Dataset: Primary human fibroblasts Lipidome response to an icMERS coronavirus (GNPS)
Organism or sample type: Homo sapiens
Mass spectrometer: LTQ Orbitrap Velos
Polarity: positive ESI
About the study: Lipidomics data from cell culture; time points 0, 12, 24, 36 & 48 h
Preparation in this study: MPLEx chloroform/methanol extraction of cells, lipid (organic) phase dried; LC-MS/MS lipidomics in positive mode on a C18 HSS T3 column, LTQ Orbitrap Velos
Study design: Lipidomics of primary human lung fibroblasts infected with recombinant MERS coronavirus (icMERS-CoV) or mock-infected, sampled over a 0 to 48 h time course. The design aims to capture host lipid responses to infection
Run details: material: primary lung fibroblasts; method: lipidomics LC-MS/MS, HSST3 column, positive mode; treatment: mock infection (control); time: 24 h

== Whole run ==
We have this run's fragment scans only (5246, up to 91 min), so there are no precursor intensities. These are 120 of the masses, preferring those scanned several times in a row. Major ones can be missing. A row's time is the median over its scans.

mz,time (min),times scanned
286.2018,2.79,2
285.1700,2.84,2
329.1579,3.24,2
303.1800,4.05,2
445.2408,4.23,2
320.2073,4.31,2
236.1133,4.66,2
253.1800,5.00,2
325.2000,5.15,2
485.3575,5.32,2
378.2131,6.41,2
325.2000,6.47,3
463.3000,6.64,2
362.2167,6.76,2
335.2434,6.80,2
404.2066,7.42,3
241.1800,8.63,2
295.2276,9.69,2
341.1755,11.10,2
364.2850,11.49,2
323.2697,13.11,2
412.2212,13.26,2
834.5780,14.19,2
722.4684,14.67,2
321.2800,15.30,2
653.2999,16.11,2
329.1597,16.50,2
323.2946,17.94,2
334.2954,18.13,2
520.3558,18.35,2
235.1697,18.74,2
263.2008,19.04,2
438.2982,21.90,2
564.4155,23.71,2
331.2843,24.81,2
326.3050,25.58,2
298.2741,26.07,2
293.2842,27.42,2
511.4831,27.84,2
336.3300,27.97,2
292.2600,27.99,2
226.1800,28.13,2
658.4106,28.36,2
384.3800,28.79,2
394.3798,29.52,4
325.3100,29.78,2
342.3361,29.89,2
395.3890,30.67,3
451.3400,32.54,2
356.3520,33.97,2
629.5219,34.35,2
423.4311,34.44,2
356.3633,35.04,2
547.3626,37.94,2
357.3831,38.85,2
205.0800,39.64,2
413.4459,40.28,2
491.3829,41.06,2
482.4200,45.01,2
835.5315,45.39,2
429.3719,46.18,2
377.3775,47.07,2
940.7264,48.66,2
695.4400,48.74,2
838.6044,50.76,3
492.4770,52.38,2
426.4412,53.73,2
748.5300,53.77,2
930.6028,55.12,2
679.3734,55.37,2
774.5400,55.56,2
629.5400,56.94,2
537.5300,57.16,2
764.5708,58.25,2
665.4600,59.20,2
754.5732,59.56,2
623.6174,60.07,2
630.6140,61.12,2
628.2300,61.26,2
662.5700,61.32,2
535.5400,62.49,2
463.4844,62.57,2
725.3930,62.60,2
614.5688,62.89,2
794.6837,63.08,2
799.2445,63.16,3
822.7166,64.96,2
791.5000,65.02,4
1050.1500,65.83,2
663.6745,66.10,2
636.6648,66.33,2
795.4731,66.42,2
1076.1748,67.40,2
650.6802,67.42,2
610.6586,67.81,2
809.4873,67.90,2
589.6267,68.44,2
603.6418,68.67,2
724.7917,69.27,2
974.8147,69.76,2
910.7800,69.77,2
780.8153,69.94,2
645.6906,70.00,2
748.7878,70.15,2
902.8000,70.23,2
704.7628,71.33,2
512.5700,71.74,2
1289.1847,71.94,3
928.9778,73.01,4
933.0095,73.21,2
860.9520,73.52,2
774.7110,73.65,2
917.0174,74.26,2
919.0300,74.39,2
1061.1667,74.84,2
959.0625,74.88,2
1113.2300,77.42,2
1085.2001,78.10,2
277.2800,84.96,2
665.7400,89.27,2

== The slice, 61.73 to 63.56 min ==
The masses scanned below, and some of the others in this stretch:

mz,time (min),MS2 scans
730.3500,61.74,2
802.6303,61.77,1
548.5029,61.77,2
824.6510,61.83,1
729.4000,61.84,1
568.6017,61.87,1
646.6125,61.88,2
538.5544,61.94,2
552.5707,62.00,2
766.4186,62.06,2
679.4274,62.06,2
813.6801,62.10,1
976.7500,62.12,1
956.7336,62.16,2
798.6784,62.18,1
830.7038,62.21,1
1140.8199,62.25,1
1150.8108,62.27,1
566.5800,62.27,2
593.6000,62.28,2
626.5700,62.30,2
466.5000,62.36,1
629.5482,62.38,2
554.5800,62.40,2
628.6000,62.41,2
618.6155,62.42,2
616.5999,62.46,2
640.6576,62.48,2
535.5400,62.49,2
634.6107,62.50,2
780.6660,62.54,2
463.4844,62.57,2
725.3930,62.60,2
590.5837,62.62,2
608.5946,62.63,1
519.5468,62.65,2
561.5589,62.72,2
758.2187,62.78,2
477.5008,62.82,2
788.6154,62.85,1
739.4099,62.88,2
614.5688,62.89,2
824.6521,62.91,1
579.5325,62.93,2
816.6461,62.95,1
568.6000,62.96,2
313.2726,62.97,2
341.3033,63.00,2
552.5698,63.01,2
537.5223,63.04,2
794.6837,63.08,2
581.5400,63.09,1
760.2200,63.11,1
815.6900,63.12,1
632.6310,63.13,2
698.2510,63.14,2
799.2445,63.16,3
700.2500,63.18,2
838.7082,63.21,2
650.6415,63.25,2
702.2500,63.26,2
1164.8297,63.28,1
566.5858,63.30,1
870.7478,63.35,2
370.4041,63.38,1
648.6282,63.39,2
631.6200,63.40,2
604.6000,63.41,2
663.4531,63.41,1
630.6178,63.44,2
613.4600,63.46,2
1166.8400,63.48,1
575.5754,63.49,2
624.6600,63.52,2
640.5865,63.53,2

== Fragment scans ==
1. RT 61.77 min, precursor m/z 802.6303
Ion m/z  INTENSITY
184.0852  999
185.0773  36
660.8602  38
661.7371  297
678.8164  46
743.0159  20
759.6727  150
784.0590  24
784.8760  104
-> Best ion formula, uncertain: C45H89NO8P+. A better scan would help confirm this. (p = 0.69)

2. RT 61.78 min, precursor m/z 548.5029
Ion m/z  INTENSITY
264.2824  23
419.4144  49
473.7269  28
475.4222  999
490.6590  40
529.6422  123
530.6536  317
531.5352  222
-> Best ion formula, uncertain: C35H66NO3+. A better scan would help confirm this.

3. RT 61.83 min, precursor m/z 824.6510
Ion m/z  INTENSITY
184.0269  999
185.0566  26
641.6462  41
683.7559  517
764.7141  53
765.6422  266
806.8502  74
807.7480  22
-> Best ion formula, uncertain: C48H91NO7P+. A better scan would help confirm this. (p = 0.70).
Fragment ions: 641.6462 C41H85O4+

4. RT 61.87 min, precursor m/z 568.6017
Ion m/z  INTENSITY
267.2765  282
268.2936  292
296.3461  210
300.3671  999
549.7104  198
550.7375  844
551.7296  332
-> The ion is C37H78NO2+. A better scan would help confirm this.

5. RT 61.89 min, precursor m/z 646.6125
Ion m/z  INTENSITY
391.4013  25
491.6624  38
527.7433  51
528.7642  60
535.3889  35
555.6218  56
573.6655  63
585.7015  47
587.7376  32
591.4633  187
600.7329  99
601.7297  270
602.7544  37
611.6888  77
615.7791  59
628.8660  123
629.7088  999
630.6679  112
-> Best ion formula, uncertain: C42H80NO3+. A better scan would help confirm this. Much of the strong signal is not assigned to this ion.

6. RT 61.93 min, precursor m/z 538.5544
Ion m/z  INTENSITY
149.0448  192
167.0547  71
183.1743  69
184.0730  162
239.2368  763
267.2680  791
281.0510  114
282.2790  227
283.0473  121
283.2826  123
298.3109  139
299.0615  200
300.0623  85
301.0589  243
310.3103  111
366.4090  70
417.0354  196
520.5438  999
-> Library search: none. Formula: undetermined. Mass differences fit H2O to 520.5438.

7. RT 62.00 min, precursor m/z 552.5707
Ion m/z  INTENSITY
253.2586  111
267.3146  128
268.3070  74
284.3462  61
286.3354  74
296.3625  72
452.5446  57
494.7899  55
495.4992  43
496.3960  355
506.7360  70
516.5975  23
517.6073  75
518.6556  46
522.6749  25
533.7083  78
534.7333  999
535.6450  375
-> Best ion formula, uncertain: C36H74NO2+. A better scan would help confirm this.

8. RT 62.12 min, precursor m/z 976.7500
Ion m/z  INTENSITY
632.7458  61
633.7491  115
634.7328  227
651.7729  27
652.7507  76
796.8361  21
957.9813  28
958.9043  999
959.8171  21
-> Best ion formula, uncertain: C54H104NO13+. The selected precursor is its M+2 isotope peak.

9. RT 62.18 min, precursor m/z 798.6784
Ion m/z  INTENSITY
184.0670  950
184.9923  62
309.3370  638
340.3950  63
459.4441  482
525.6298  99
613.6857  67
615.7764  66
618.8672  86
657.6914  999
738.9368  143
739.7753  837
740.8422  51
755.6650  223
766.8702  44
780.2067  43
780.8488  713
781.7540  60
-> The ion is C47H92NO8+. A better scan would help confirm this.

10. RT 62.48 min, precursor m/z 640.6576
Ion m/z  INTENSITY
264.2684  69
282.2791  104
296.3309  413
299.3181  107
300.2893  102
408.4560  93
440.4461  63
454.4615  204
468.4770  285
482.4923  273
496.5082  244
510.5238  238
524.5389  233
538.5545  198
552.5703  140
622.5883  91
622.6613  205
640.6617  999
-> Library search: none. Ranked ion formulas (unconfirmed): C41H86NO3+ 0.17.

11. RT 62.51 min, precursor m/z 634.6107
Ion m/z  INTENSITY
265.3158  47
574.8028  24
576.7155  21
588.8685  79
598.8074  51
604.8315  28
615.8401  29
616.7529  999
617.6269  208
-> The ion is C41H80NO3+. A better scan would help confirm this.

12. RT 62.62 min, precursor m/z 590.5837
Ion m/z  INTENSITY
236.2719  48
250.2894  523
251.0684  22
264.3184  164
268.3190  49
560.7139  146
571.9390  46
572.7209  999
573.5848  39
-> The ion is C39H76NO2+. A better scan would help confirm this. Much of the strong signal is not assigned to this ion.

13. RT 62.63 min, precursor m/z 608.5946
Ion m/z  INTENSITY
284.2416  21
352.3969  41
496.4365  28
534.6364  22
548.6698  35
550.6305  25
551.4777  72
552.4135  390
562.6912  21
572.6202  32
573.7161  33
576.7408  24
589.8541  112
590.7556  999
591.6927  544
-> Best ion formula, uncertain: C39H78NO3+. A better scan would help confirm this.

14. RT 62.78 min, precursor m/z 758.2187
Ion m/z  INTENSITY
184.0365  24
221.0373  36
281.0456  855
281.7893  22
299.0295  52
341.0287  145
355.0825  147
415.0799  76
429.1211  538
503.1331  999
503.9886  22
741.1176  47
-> Reads as siloxane background ion. A better scan would help confirm this. (p = 0.93)

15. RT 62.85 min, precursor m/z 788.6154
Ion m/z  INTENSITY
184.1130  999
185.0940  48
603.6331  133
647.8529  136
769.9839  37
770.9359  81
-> Probably PC 36:1, C44H86NO8P, as [M+H]+. (p = 0.72).
Fragment ions: 184.1130 C13H14N+; 185.0940 C6H18O4P+

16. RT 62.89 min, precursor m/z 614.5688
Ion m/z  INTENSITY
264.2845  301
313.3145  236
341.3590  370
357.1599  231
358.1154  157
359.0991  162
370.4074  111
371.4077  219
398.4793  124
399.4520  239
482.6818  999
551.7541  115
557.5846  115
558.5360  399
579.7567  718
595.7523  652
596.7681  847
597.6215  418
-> Best ion formula, uncertain: C37H76NO5+. A better scan would help confirm this.

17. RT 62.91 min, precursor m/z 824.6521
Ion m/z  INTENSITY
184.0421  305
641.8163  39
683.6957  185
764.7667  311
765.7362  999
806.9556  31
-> Best ion formula, uncertain: C48H91NO7P+. A better scan would help confirm this. Much of the strong signal is not assigned to this ion.

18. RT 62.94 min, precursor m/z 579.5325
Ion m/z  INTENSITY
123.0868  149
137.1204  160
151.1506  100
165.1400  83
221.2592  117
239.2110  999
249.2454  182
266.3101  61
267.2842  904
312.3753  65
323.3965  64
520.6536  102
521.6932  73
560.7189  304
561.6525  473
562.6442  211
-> The ion is C37H71O4+. A better scan would help confirm this.

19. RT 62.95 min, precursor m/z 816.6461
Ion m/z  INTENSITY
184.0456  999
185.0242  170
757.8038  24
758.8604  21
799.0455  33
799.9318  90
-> Best ion formula, uncertain: C46H91NO8P+.

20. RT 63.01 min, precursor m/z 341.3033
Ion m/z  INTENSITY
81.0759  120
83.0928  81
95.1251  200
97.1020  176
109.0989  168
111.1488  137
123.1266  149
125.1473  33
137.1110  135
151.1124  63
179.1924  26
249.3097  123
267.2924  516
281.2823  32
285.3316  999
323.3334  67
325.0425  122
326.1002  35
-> The ion is C21H41O3+. A better scan would help confirm this.

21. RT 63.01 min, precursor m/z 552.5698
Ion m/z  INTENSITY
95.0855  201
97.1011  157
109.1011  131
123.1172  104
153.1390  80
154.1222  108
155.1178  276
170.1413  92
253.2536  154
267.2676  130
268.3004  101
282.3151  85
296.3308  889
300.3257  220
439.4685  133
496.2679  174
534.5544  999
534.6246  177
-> C36H74NO2+; most likely C36H73NO2 as [M+H]+. No structure assigned. (p = 0.71).
Structure candidates for C36H73NO2 [M+H]+, most likely first: 0.06 N-(1-hydroxyoctadecan-2-yl)octadecanamide, CCCCCCCCCCCCCCCCCC(=O)NC(CO)CCCCCCCCCCCCCCCC; 0.05 N-hydroxy-N-octadecyloctadecanamide, CCCCCCCCCCCCCCCCCCN(O)C(=O)CCCCCCCCCCCCCCCCC; 0.89 other
Fragment ions: 95.0855 C7H11+; 97.1011 C7H13+; 109.1011 C8H13+; 123.1172 C9H15+; 154.1222 C9H16NO+; 253.2536 C17H33O+; 267.2676 C18H35O+; 268.3004 C18H38N+; 282.3151 C19H40N+; 296.3308 C20H42N+; 300.3257 C19H42NO+

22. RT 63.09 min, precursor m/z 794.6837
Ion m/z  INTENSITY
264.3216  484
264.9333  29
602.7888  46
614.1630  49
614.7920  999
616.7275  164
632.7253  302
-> The ion is C48H92NO7+. A better scan would help confirm this. Much of the strong signal is not assigned to this ion.

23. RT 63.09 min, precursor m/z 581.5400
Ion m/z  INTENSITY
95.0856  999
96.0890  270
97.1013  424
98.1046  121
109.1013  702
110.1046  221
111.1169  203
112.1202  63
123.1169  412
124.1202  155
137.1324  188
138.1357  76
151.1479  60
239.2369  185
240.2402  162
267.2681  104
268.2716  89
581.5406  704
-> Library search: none. Formula: undetermined. Low-mass fragments fit 151.1479 C11H19+, 137.1324 C10H17+, 123.1169 C9H15+, 111.1169 C8H15+, 109.1013 C8H13+, 97.1013 C7H13+, 95.0856 C7H11+.

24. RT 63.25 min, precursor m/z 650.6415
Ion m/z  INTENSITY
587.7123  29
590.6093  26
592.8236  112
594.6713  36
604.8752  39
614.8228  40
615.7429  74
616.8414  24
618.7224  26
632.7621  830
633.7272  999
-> Best ion formula, uncertain: C42H84NO3+. A better scan would help confirm this. Much of the strong signal is not assigned to this ion.

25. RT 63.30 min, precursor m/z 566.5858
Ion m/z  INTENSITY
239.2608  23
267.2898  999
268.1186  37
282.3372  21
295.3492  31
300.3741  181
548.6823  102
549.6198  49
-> C37H76NO2+; most likely C37H75NO2 as [M+H]+. No structure assigned. A better scan would help confirm this. (p = 0.85)

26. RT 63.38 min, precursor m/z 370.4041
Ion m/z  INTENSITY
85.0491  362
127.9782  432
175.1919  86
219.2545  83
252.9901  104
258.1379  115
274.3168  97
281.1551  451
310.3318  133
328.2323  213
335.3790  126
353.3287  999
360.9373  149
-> The ion is C24H52NO+. A better scan would help confirm this. Much of the strong signal is not assigned to this ion.

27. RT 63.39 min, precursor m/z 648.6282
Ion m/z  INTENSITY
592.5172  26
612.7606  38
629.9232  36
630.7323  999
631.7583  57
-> The ion is C42H82NO3+. A better scan would help confirm this. Much of the strong signal is not assigned to this ion.

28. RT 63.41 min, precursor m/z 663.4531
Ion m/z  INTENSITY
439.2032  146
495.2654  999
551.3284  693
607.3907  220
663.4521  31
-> Likely Tris(2,4-di-tert-butylphenyl)phosphate, CC(C)(C)c1ccc(OP(=O)(Oc2ccc(C(C)(C)C)cc2C(C)(C)C)Oc2ccc(C(C)(C)C)cc2C(C)(C)C)c(C(C)(C)C)c1 or a close isomer (C42H63O4P, [M+H]+). (p = 0.75). Class: Organic phosphoric acids and derivatives.
Structure candidates for C42H63O4P [M+H]+, most likely first: 0.40 Tris(2,4-di-tert-butylphenyl)phosphate, CC(C)(C)c1ccc(OP(=O)(Oc2ccc(C(C)(C)C)cc2C(C)(C)C)Oc2ccc(C(C)(C)C)cc2C(C)(C)C)c(C(C)(C)C)c1; 0.04 tris(3,5-ditert-butylphenyl) phosphate, CC(C)(C)c1cc(OP(=O)(Oc2cc(C(C)(C)C)cc(C(C)(C)C)c2)Oc2cc(C(C)(C)C)cc(C(C)(C)C)c2)cc(C(C)(C)C)c1; 0.56 other
Fragment ions: 439.2032 C26H32O4P+; 495.2654 C30H40O4P+; 551.3284 C34H48O4P+; 607.3907 C38H56O4P+; 663.4521 C42H64O4P+ precursor

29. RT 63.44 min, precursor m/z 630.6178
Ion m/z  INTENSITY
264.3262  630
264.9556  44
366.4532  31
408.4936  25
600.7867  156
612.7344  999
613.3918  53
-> The ion is C42H80NO2+. A better scan would help confirm this. Much of the strong signal is not assigned to this ion.

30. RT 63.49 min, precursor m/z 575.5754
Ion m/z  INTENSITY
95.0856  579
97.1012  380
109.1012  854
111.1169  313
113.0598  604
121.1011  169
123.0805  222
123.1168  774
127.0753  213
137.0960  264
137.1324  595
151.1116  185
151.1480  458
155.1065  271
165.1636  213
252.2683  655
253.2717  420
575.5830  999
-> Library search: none. Formula: undetermined. Low-mass fragments fit 165.1636 C12H21+, 151.1480 C11H19+, 137.1324 C10H17+, 123.1168 C9H15+, 121.1011 C9H13+, 111.1169 C8H15+, 109.1012 C8H13+, 97.1012 C7H13+, 95.0856 C7H11+.

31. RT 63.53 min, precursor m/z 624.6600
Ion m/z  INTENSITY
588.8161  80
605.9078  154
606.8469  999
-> Best ion formula, uncertain: C41H86NO2+. A better scan would help confirm this.

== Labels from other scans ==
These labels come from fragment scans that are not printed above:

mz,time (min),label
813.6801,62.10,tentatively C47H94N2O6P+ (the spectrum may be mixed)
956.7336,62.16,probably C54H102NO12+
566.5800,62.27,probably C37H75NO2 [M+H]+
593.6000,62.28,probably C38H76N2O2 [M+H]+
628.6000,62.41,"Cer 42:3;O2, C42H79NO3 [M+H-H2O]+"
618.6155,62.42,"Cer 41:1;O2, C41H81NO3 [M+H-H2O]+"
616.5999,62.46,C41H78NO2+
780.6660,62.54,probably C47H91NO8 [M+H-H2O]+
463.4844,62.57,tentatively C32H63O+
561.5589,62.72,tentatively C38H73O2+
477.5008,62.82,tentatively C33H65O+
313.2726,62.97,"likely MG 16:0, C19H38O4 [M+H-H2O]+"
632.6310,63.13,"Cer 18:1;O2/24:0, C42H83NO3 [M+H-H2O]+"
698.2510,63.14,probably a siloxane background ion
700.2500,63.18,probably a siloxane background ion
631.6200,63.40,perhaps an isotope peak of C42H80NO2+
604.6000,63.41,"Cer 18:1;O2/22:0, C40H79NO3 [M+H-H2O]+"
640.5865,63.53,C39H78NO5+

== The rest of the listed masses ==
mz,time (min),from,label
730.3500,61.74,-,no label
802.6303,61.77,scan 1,tentatively C45H89NO8P+
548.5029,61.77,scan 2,tentatively C35H66NO3+
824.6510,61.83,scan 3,tentatively C48H91NO7P+
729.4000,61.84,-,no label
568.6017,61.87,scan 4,probably C37H78NO2+
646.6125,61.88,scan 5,tentatively C42H80NO3+ (the spectrum may be mixed)
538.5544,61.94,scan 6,no label
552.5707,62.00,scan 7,tentatively C36H74NO2+
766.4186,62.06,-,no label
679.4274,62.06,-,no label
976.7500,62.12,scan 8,perhaps an isotope peak of C54H104NO13+
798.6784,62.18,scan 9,probably C47H92NO8+
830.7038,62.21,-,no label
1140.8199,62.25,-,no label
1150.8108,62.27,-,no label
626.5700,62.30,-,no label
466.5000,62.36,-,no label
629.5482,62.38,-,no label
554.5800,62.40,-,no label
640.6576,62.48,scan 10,no label
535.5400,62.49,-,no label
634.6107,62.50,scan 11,probably C41H80NO3+
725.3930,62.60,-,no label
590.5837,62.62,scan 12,probably C39H76NO2+ (the spectrum may be mixed)
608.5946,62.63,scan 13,tentatively C39H78NO3+
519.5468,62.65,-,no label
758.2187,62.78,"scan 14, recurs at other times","probably a siloxane background ion (perhaps background, or a peak's tail)"
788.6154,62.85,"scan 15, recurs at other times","likely PC 36:1, C44H86NO8P [M+H]+ (perhaps background, or a peak's tail)"
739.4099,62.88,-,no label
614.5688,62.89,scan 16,tentatively C37H76NO5+
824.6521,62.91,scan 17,tentatively C48H91NO7P+ (the spectrum may be mixed)
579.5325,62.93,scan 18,probably C37H71O4+
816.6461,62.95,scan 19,tentatively C46H91NO8P+
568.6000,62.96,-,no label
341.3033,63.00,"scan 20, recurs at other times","probably C21H41O3+ (perhaps background, or a peak's tail)"
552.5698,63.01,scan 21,probably C36H73NO2 [M+H]+
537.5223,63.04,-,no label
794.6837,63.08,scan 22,probably C48H92NO7+ (the spectrum may be mixed)
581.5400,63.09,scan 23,no label
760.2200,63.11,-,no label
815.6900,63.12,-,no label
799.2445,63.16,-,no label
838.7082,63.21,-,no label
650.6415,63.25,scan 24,tentatively C42H84NO3+ (the spectrum may be mixed)
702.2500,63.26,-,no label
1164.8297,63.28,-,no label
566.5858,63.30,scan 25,probably C37H75NO2 [M+H]+
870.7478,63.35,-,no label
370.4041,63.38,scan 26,probably C24H52NO+ (the spectrum may be mixed)
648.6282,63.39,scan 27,probably C42H82NO3+ (the spectrum may be mixed)
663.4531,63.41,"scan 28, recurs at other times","likely Tris(2,4-di-tert-butylphenyl)phosphate or an isomer, C42H63O4P [M+H]+, usually a lab contaminant (perhaps background, or a peak's tail)"
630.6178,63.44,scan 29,probably C42H80NO2+ (the spectrum may be mixed)
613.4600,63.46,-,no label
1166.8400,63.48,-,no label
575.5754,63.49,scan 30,no label
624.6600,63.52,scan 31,tentatively C41H86NO2+